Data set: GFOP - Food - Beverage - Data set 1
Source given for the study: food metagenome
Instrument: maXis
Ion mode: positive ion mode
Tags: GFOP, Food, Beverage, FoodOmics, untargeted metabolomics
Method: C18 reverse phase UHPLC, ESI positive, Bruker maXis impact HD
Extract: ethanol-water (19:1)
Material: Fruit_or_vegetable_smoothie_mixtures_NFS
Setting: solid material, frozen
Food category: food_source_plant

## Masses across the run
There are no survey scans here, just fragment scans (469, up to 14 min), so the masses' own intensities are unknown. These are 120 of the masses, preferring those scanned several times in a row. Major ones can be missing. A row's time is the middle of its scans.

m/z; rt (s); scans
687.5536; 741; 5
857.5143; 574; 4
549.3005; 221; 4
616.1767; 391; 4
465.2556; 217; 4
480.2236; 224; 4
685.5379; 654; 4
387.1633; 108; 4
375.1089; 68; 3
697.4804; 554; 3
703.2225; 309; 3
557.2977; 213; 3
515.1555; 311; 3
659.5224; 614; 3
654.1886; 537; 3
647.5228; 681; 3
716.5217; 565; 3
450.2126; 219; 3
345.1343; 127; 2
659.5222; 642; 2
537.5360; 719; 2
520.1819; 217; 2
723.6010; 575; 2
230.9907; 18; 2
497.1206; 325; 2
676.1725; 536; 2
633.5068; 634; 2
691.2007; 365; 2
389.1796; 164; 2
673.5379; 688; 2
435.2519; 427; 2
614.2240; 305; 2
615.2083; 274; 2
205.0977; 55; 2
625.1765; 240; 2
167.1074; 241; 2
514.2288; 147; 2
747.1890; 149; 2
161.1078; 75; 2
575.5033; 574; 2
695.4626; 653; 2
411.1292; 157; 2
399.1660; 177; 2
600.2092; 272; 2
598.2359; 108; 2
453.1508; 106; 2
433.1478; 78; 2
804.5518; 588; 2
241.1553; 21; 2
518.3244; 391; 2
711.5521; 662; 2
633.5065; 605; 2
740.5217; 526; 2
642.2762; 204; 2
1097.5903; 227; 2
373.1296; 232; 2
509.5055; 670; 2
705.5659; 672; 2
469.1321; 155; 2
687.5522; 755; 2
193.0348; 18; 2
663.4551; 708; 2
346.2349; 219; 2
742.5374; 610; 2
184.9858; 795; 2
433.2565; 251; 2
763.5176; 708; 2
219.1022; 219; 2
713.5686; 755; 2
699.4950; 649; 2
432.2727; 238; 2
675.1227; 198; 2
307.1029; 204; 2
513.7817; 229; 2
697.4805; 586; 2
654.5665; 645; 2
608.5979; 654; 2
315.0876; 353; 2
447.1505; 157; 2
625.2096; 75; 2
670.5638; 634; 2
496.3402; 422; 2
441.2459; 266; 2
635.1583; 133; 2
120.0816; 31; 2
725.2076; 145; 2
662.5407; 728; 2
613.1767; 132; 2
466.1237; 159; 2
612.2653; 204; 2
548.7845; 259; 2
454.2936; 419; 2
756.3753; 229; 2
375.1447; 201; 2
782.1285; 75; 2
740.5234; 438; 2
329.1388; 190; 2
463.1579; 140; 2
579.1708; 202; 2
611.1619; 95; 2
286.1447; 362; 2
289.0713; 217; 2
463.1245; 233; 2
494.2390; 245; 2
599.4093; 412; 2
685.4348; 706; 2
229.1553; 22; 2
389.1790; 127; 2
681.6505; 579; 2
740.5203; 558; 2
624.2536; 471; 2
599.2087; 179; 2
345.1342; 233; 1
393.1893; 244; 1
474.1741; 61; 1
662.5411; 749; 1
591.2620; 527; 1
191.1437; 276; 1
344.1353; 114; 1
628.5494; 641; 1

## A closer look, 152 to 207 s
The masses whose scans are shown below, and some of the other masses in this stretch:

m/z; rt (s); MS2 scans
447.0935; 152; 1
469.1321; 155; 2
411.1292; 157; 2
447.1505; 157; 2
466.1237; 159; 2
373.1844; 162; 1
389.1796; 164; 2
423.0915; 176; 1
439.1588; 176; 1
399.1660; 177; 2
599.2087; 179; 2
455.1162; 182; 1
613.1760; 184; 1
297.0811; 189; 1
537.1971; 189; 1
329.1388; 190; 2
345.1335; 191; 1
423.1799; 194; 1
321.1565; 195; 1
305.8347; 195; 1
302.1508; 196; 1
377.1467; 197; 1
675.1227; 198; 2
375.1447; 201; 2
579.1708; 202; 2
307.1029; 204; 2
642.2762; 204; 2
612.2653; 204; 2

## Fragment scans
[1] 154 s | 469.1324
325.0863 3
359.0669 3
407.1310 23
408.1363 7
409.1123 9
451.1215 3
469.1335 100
[M+Na]+ of C19H26O12; a weak lead is COc1cc(OC2OC(COC(=O)CC(C)(O)CC(=O)O)C(O)C(O)C2O)ccc1O or something close to it. Class: Saccharolipids.
Peak assignments: 469.1335 = C19H26NaO12+ (precursor); 451.1215 = C19H24NaO11+ (loss of H2O); 409.1123 = C17H22NaO10+ (loss of C2H4O2); 407.1310 = C18H24NaO9+ (loss of CH2O3)

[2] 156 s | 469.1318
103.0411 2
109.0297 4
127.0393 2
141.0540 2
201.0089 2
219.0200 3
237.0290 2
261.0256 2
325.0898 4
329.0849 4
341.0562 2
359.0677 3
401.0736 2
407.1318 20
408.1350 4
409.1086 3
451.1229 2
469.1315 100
C19H26NaO12+; most likely C19H26O12 as [M+Na]+. No structure assigned.
Peak assignments: 469.1315 = C19H26NaO12+ (precursor); 451.1229 = C19H24NaO11+ (loss of H2O); 407.1318 = C18H24NaO9+ (loss of CH2O3); 329.0849 = C12H18NaO9+ (loss of C7H8O3); 325.0898 = C13H18NaO8+ (loss of C6H8O4); 261.0256 = C9H9O9+; 127.0393 = C6H7O3+; 109.0297 = C6H5O2+
Structure candidates for C19H26O12 [M+Na]+, most likely first: COc1cc(OC2OC(COC(=O)CC(C)(O)CC(=O)O)C(O)C(O)C2O)ccc1O 15%; other 85%

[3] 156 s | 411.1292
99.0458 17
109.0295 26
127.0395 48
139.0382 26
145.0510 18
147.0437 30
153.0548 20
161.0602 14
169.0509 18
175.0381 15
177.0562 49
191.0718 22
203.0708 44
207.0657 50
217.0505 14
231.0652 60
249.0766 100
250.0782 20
Ion formula probably C19H23O10+.
Peak assignments: 249.0766 = C13H13O5+ (loss of C6H10O5); 231.0652 = C13H11O4+ (loss of C6H12O6); 217.0505 = C12H9O4+ (loss of C7H14O6); 207.0657 = C11H11O4+; 203.0708 = C12H11O3+; 191.0718 = C11H11O3+; 177.0562 = C10H9O3+; 169.0509 = C8H9O4+; 161.0602 = C10H9O2+; 153.0548 = C8H9O3+; 147.0437 = C9H7O2+; 145.0510 = C6H9O4+; 127.0395 = C6H7O3+; 109.0295 = C6H5O2+

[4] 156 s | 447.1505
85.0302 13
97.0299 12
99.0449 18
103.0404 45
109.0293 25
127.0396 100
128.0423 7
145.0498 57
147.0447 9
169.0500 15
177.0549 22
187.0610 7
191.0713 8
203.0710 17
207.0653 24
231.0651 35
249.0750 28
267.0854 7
Elutes with scan 1, and together they fit one molecule, C19H26O12, as [M+Na]+ there and [M+H]+ here. [M+H]+ of C19H26O12; a weak lead is COc1cc(OC2OC(COC(=O)CC(C)(O)CC(=O)O)C(O)C(O)C2O)ccc1O or something close to it.
Peak assignments: 231.0651 = C13H11O4+; 207.0653 = C11H11O4+; 203.0710 = C12H11O3+; 191.0713 = C11H11O3+; 187.0610 = C8H11O5+; 177.0549 = C10H9O3+; 169.0500 = C8H9O4+; 147.0447 = C9H7O2+; 145.0498 = C6H9O4+; 127.0396 = C6H7O3+; 109.0293 = C6H5O2+; 103.0404 = C4H7O3+; 99.0449 = C5H7O2+
Structure candidates for C19H26O12 [M+H]+, most likely first: COc1cc(OC2OC(COC(=O)CC(C)(O)CC(=O)O)C(O)C(O)C2O)ccc1O 23%; other 77%

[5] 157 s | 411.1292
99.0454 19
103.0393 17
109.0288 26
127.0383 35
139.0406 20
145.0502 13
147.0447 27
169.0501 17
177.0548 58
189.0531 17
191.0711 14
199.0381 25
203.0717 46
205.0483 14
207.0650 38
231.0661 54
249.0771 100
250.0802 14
Ion formula probably C19H23O10+.
Peak assignments: 249.0771 = C13H13O5+ (loss of C6H10O5); 231.0661 = C13H11O4+ (loss of C6H12O6); 207.0650 = C11H11O4+; 203.0717 = C12H11O3+; 191.0711 = C11H11O3+; 177.0548 = C10H9O3+; 169.0501 = C8H9O4+; 147.0447 = C9H7O2+; 145.0502 = C6H9O4+; 109.0288 = C6H5O2+; 103.0393 = C4H7O3+; 99.0454 = C5H7O2+

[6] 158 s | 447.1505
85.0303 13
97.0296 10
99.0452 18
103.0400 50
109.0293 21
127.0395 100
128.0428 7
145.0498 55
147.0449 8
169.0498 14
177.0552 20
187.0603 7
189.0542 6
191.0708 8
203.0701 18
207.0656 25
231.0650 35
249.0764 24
Elutes with scan 1, and together they fit one molecule, C19H26O12, as [M+Na]+ there and [M+H]+ here. [M+H]+ of C19H26O12; a weak lead is COc1cc(OC2OC(COC(=O)CC(C)(O)CC(=O)O)C(O)C(O)C2O)ccc1O or something close to it.
Peak assignments: 249.0764 = C13H13O5+ (loss of C6H14O7); 231.0650 = C13H11O4+; 207.0656 = C11H11O4+; 203.0701 = C12H11O3+; 191.0708 = C11H11O3+; 187.0603 = C8H11O5+; 177.0552 = C10H9O3+; 169.0498 = C8H9O4+; 147.0449 = C9H7O2+; 145.0498 = C6H9O4+; 127.0395 = C6H7O3+; 109.0293 = C6H5O2+; 103.0400 = C4H7O3+; 99.0452 = C5H7O2+; 97.0296 = C5H5O2+
Structure candidates for C19H26O12 [M+H]+, most likely first: COc1cc(OC2OC(COC(=O)CC(C)(O)CC(=O)O)C(O)C(O)C2O)ccc1O 23%; other 77%

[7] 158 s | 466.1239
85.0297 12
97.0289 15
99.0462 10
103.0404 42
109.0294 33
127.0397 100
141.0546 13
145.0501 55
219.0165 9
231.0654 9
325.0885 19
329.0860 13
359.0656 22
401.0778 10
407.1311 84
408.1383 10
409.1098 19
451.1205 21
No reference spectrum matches. No confident formula. By mass alone: 127.0397 C6H7O3+, 109.0294 C6H5O2+, 97.0289 C5H5O2+.

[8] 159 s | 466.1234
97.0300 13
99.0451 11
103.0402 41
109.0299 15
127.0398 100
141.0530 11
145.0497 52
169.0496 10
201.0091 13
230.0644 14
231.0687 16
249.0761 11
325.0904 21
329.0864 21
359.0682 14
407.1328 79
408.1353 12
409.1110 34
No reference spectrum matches. No confident formula. By mass alone: 127.0398 C6H7O3+, 103.0402 C4H7O3+, 99.0451 C5H7O2+.

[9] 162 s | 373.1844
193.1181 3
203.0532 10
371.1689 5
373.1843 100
Ion formula probably C16H30NaO8+.
Peak assignments: 373.1843 = C16H30NaO8+ (precursor); 203.0532 = C6H12NaO6+ (loss of C10H18O2)
Structure candidates for C16H30O8 [M+Na]+, most likely first: p-Menthane-1,7,8-triol 8-glucoside, CC(C)(OC1OC(CO)C(O)C(O)C1O)C1CCC(O)(CO)CC1 16%; CC(=CCOC1OC(CO)C(O)C(O)C1O)CCC(O)C(C)(C)O 5%; C=CC(C)(CCC(O)C(C)(C)O)OC1OC(CO)C(O)C(O)C1O 4%; p-Menthane-1,2,8-triol 8-glucoside, CC1(O)CCC(C(C)(C)OC2OC(CO)C(O)C(O)C2O)CC1O 4%; other 71%

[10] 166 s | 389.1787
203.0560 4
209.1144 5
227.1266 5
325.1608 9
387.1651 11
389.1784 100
C16H30NaO9+; most likely C16H30O9 as [M+Na]+. No structure assigned.

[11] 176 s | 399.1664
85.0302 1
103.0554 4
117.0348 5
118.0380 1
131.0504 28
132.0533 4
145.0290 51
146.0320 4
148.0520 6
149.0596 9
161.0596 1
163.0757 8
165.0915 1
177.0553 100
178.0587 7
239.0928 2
C19H27O9+; most likely C19H26O9 as [M+H]+. No structure assigned.
Peak assignments: 177.0553 = C10H9O3+; 163.0757 = C10H11O2+; 149.0596 = C9H9O2+; 145.0290 = C9H5O2+; 131.0504 = C9H7O+; 117.0348 = C8H5O+

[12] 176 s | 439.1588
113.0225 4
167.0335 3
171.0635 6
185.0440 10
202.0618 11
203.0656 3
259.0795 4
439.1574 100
Ion formula probably C19H28NaO10+. A better scan would help confirm this.
Peak assignments: 439.1574 = C19H28NaO10+ (precursor); 259.0795 = C9H16NaO7+ (loss of C10H12O3); 202.0618 = C10H11NaO3+•; 171.0635 = C6H12NaO4+

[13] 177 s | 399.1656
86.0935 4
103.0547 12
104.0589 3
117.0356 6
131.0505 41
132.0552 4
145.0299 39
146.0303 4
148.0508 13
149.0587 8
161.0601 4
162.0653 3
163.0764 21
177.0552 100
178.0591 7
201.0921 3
C19H27O9+; most likely C19H26O9 as [M+H]+. No structure assigned. A better scan would help confirm this.
Peak assignments: 177.0552 = C10H9O3+; 163.0764 = C10H11O2+; 145.0299 = C9H5O2+; 131.0505 = C9H7O+; 103.0547 = C8H7+

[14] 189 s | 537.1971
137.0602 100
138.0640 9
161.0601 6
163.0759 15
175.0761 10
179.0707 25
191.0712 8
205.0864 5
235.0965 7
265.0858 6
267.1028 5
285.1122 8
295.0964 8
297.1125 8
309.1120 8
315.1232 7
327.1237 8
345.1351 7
C26H33O12+; most likely C26H32O12 as [M+H]+. No structure assigned.
Peak assignments: 345.1351 = C19H21O6+ (loss of C7H12O6); 327.1237 = C19H19O5+; 315.1232 = C18H19O5+; 309.1120 = C19H17O4+; 297.1125 = C18H17O4+; 295.0964 = C18H15O4+; 285.1122 = C17H17O4+; 267.1028 = C17H15O3+; 265.0858 = C17H13O3+; 235.0965 = C13H15O4+; 205.0864 = C12H13O3+; 191.0712 = C11H11O3+; 179.0707 = C10H11O3+; 175.0761 = C11H11O2+; 163.0759 = C10H11O2+; 161.0601 = C10H9O2+; 137.0602 = C8H9O2+

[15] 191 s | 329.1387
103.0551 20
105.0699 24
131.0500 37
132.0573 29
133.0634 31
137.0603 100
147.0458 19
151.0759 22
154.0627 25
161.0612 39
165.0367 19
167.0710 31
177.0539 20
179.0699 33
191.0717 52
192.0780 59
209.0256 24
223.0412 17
C19H21O5+; most likely C19H20O5 as [M+H]+. No structure assigned.
Peak assignments: 192.0780 = C11H12O3+•; 191.0717 = C11H11O3+ (loss of C8H10O2); 167.0710 = C9H11O3+ (loss of C10H10O2); 161.0612 = C10H9O2+ (loss of C9H12O3); 154.0627 = C8H10O3+•; 151.0759 = C9H11O2+ (loss of C10H10O3); 137.0603 = C8H9O2+ (loss of C11H12O3); 132.0573 = C9H8O+•; 131.0500 = C9H7O+ (loss of C10H14O4); 105.0699 = C8H9+; 103.0551 = C8H7+

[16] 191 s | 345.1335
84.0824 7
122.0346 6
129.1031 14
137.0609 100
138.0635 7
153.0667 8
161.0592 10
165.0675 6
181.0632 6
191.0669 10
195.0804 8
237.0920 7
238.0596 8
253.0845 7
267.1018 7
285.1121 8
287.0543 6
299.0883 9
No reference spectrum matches. No confident formula. By mass alone: 153.0667 C7H9N2O2+, 137.0609 C8H9O2+, 129.1031 C6H13N2O+, 122.0346 C5H4N3O+.

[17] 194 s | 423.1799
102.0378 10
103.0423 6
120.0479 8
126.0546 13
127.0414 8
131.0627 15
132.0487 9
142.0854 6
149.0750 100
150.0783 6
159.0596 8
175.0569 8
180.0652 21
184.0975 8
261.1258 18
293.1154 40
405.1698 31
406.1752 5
C17H31N2O8S+; most likely C17H30N2O8S as [M+H]+. No structure assigned.
Peak assignments: 405.1698 = C17H29N2O7S+ (loss of H2O); 293.1154 = C14H17N2O5+; 261.1258 = C14H17N2O3+; 184.0975 = C9H14NO3+; 159.0596 = C6H11N2OS+; 149.0750 = C5H13N2OS+; 132.0487 = C5H10NOS+; 126.0546 = C6H8NO2+; 120.0479 = C4H10NOS+; 102.0378 = C4H8NS+
Structure candidates for C17H30N2O8S [M+H]+, most likely first: CC(C)(CO)C(O)C(=O)NCCC(=O)NCCSC(=O)CC(O)CCC(=O)O 11%; CC(O)(CC(=O)O)CC(=O)SCCNC(=O)CCNC(=O)C(O)C(C)(C)CO (in silico) 5%; other 84%

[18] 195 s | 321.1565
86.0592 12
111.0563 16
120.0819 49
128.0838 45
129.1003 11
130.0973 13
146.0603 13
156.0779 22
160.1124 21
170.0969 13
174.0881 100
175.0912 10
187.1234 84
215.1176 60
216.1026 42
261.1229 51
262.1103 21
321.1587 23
C15H21N4O4+; most likely C15H20N4O4 as [M+H]+. No structure assigned. Class: Carboxylic acids and derivatives.
Peak assignments: 321.1587 = C15H21N4O4+ (precursor); 216.1026 = C13H14NO2+ (loss of C2H7N3O2); 215.1176 = C13H15N2O+ (loss of C2H6N2O3); 187.1234 = C12H15N2+ (loss of C3H6N2O4); 174.0881 = C6H12N3O3+ (loss of C9H9NO); 170.0969 = C12H12N+ (loss of C3H9N3O4); 160.1124 = C11H14N+ (loss of C4H7N3O4); 156.0779 = C6H10N3O2+ (loss of C9H11NO2); 146.0603 = C9H8NO+ (loss of C6H13N3O3); 130.0973 = C5H12N3O+ (loss of C10H9NO3); 120.0819 = C8H10N+; 111.0563 = C5H7N2O+
Structure candidates for C15H20N4O4 [M+H]+, most likely first: NC(N)=NCCCC(=O)C(=O)NC(Cc1ccccc1)C(=O)O (in silico) 17%; other 83%

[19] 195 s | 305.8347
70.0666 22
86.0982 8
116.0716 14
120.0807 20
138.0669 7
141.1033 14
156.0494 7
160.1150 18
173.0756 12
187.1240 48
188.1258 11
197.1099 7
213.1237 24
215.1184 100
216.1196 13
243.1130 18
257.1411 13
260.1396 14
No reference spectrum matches. No confident formula.

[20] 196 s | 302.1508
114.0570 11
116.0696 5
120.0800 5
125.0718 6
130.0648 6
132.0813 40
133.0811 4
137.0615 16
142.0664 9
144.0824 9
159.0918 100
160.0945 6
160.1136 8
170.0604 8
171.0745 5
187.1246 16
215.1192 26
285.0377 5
[M+H]+ of C16H19N3O3; probably trp-pro, NC(Cc1c[nH]c2ccccc12)C(=O)N1CCCC1C(=O)O or a near isomer. Class: Carboxylic acids and derivatives.
Peak assignments: 215.1192 = C13H15N2O+ (loss of C3H5NO2); 187.1246 = C12H15N2+ (loss of C4H5NO3); 170.0604 = C11H8NO+ (loss of C5H12N2O2); 160.1136 = C11H14N+ (loss of C5H6N2O3); 159.0918 = C10H11N2+ (loss of C6H9NO3); 142.0664 = C10H8N+ (loss of C6H12N2O3); 132.0813 = C9H10N+ (loss of C7H10N2O3); 130.0648 = C9H8N+ (loss of C7H12N2O3); 125.0718 = C6H9N2O+ (loss of C10H11NO2)

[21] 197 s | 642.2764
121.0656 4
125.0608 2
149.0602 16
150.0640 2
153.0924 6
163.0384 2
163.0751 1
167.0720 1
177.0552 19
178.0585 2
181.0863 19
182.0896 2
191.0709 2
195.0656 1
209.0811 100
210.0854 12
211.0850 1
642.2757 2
C30H44NO14+; most likely C30H40O14 as [M+NH4]+. No structure assigned.
Peak assignments: 642.2757 = C30H44NO14+ (precursor); 209.0811 = C11H13O4+; 181.0863 = C10H13O3+; 177.0552 = C10H9O3+; 153.0924 = C9H13O2+; 149.0602 = C9H9O2+

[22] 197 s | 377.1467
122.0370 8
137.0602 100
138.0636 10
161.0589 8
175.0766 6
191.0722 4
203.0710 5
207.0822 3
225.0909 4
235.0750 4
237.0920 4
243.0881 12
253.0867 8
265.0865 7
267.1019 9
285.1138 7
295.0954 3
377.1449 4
Reads as metal adduct ion.

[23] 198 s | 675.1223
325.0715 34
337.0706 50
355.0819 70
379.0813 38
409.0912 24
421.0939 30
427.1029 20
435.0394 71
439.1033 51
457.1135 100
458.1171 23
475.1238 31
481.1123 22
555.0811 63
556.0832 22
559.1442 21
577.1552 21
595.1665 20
C27H31O18S+; most likely C27H30O18S as [M+H]+. No structure assigned.
Peak assignments: 595.1665 = C27H31O15+ (loss of SO3); 577.1552 = C27H29O14+ (loss of H2O4S); 475.1238 = C23H23O11+ (loss of C4H8O7S); 457.1135 = C23H21O10+; 439.1033 = C23H19O9+; 435.0394 = C19H15O10S+; 379.0813 = C21H15O7+; 325.0715 = C18H13O6+

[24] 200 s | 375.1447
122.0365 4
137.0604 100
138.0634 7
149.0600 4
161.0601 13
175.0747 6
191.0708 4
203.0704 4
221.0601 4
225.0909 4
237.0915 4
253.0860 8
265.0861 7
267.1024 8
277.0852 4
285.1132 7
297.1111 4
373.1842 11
C20H23O7+; most likely C20H22O7 as [M+H]+. No structure assigned.
Peak assignments: 285.1132 = C17H17O4+ (loss of C3H6O3); 267.1024 = C17H15O3+ (loss of C3H8O4); 265.0861 = C17H13O3+; 253.0860 = C16H13O3+ (loss of C4H10O4); 225.0909 = C15H13O2+ (loss of C5H10O5); 191.0708 = C11H11O3+ (loss of C9H12O4); 161.0601 = C10H9O2+; 137.0604 = C8H9O2+

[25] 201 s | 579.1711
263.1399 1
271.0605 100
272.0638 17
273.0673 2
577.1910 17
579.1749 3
[M+H]+ of C27H30O14; a weak lead is Rhoifolin, CC1OC(OC2C(Oc3cc(O)c4c(=O)cc(-c5ccc(O)cc5)oc4c3)OC(CO)C(O)C2O)C(O)C(O)C1O or something close to it.
Peak assignments: 579.1749 = C27H31O14+ (precursor); 271.0605 = C15H11O5+
Structure candidates for C27H30O14 [M+H]+, most likely first: Rhoifolin, CC1OC(OC2C(Oc3cc(O)c4c(=O)cc(-c5ccc(O)cc5)oc4c3)OC(CO)C(O)C2O)C(O)C(O)C1O 13%; Isorhoifolin, CC1OC(OCC2OC(Oc3cc(O)c4c(=O)cc(-c5ccc(O)cc5)oc4c3)C(O)C(O)C2O)C(O)C(O)C1O 4%; other 83%

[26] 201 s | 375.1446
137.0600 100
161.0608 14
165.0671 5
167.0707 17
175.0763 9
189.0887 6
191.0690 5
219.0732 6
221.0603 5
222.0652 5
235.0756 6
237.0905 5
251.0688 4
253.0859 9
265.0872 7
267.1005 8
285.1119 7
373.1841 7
C20H23O7+; most likely C20H22O7 as [M+H]+. No structure assigned.
Peak assignments: 285.1119 = C17H17O4+ (loss of C3H6O3); 265.0872 = C17H13O3+; 253.0859 = C16H13O3+ (loss of C4H10O4); 175.0763 = C11H11O2+; 167.0707 = C9H11O3+; 161.0608 = C10H9O2+; 137.0600 = C8H9O2+

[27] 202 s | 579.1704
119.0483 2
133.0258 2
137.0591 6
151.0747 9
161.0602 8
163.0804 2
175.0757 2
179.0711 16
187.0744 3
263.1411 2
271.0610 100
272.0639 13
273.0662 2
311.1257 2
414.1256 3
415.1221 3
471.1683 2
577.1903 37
[M+H]+ of C27H30O14; a weak lead is Rhoifolin, CC1OC(OC2C(Oc3cc(O)c4c(=O)cc(-c5ccc(O)cc5)oc4c3)OC(CO)C(O)C2O)C(O)C(O)C1O or something close to it.
Peak assignments: 271.0610 = C15H11O5+; 179.0711 = C10H11O3+; 161.0602 = C10H9O2+
Structure candidates for C27H30O14 [M+H]+, most likely first: Rhoifolin, CC1OC(OC2C(Oc3cc(O)c4c(=O)cc(-c5ccc(O)cc5)oc4c3)OC(CO)C(O)C2O)C(O)C(O)C1O 12%; Isorhoifolin, CC1OC(OCC2OC(Oc3cc(O)c4c(=O)cc(-c5ccc(O)cc5)oc4c3)C(O)C(O)C2O)C(O)C(O)C1O 4%; other 84%

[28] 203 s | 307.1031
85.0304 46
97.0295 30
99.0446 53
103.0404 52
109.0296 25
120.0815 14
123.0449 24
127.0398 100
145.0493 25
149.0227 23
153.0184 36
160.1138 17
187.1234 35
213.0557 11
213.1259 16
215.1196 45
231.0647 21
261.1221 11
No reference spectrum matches. No confident formula. Losses from the precursor: C6H10O5 to 145.0493, C6H12O6 to 127.0398. By mass alone: 127.0398 C6H7O3+, 123.0449 C7H7O2+, 120.0815 C8H10N+, 109.0296 C6H5O2+, 99.0446 C5H7O2+, 97.0295 C5H5O2+.

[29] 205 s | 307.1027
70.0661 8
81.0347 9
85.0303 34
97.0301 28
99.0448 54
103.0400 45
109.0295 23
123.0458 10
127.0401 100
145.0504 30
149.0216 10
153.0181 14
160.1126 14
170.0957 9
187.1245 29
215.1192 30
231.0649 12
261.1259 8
Composition C12H19O9+; not identified further. A better scan would help confirm this.
Peak assignments: 153.0181 = C7H5O4+; 145.0504 = C6H9O4+ (loss of C6H10O5); 127.0401 = C6H7O3+ (loss of C6H12O6); 109.0295 = C6H5O2+ (loss of C6H14O7); 103.0400 = C4H7O3+; 99.0448 = C5H7O2+; 81.0347 = C5H5O+

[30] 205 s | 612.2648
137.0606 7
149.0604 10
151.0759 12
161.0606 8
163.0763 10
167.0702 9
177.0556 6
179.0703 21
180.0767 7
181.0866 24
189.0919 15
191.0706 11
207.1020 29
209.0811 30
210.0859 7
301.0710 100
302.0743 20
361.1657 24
C29H42NO13+; most likely C29H38O13 as [M+NH4]+. No structure assigned.
Peak assignments: 361.1657 = C20H25O6+; 301.0710 = C16H13O6+; 209.0811 = C11H13O4+; 207.1020 = C12H15O3+; 191.0706 = C11H11O3+; 189.0919 = C12H13O2+; 181.0866 = C10H13O3+; 179.0703 = C10H11O3+; 177.0556 = C10H9O3+; 167.0702 = C9H11O3+; 163.0763 = C10H11O2+; 161.0606 = C10H9O2+; 151.0759 = C9H11O2+; 149.0604 = C9H9O2+; 137.0606 = C8H9O2+

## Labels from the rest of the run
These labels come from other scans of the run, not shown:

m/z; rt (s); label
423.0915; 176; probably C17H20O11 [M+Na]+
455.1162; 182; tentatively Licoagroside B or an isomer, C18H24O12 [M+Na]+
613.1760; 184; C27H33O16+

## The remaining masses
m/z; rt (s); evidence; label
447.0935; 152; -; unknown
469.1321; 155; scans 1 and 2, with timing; probably [M+Na]+ of the molecule that gives 447.1505 (C19H26O12)
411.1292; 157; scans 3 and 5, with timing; probably [M+H-2H2O]+ of the molecule that gives 447.1505 (C19H26O12)
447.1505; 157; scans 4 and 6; tentatively COc1cc(OC2OC(COC(=O)CC(C)(O)CC(=O)O)C(O)C(O)C2O)ccc1O or an isomer, C19H26O12 [M+H]+
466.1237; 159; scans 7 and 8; unknown
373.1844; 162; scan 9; tentatively C16H30NaO8+
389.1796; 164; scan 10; probably C16H30O9 [M+Na]+
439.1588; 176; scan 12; tentatively C19H28NaO10+
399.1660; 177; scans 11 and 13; probably C19H26O9 [M+H]+
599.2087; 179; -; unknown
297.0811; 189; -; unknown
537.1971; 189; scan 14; probably C26H32O12 [M+H]+
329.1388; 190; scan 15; probably C19H20O5 [M+H]+
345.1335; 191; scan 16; unknown
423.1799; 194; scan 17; probably C17H30N2O8S [M+H]+
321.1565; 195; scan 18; probably C15H20N4O4 [M+H]+
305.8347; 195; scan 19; unknown
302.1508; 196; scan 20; likely trp-pro or an isomer, C16H19N3O3 [M+H]+
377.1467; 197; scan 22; probably a metal adduct ion
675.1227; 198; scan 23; probably C27H30O18S [M+H]+
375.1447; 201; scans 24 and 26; probably C20H22O7 [M+H]+
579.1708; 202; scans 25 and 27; tentatively Rhoifolin or an isomer, C27H30O14 [M+H]+
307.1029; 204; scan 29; probably C12H19O9+
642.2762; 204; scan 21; probably C30H40O14 [M+NH4]+
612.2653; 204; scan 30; probably C29H38O13 [M+NH4]+

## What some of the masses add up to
- At 157 s, 3 masses probably come from one molecule, tentatively COc1cc(OC2OC(COC(=O)CC(C)(O)CC(=O)O)C(O)C(O)C2O)ccc1O or an isomer (C19H26O12): 447.1505 [M+H]+, 469.1321 [M+Na]+ and 411.1292 [M+H-2H2O]+.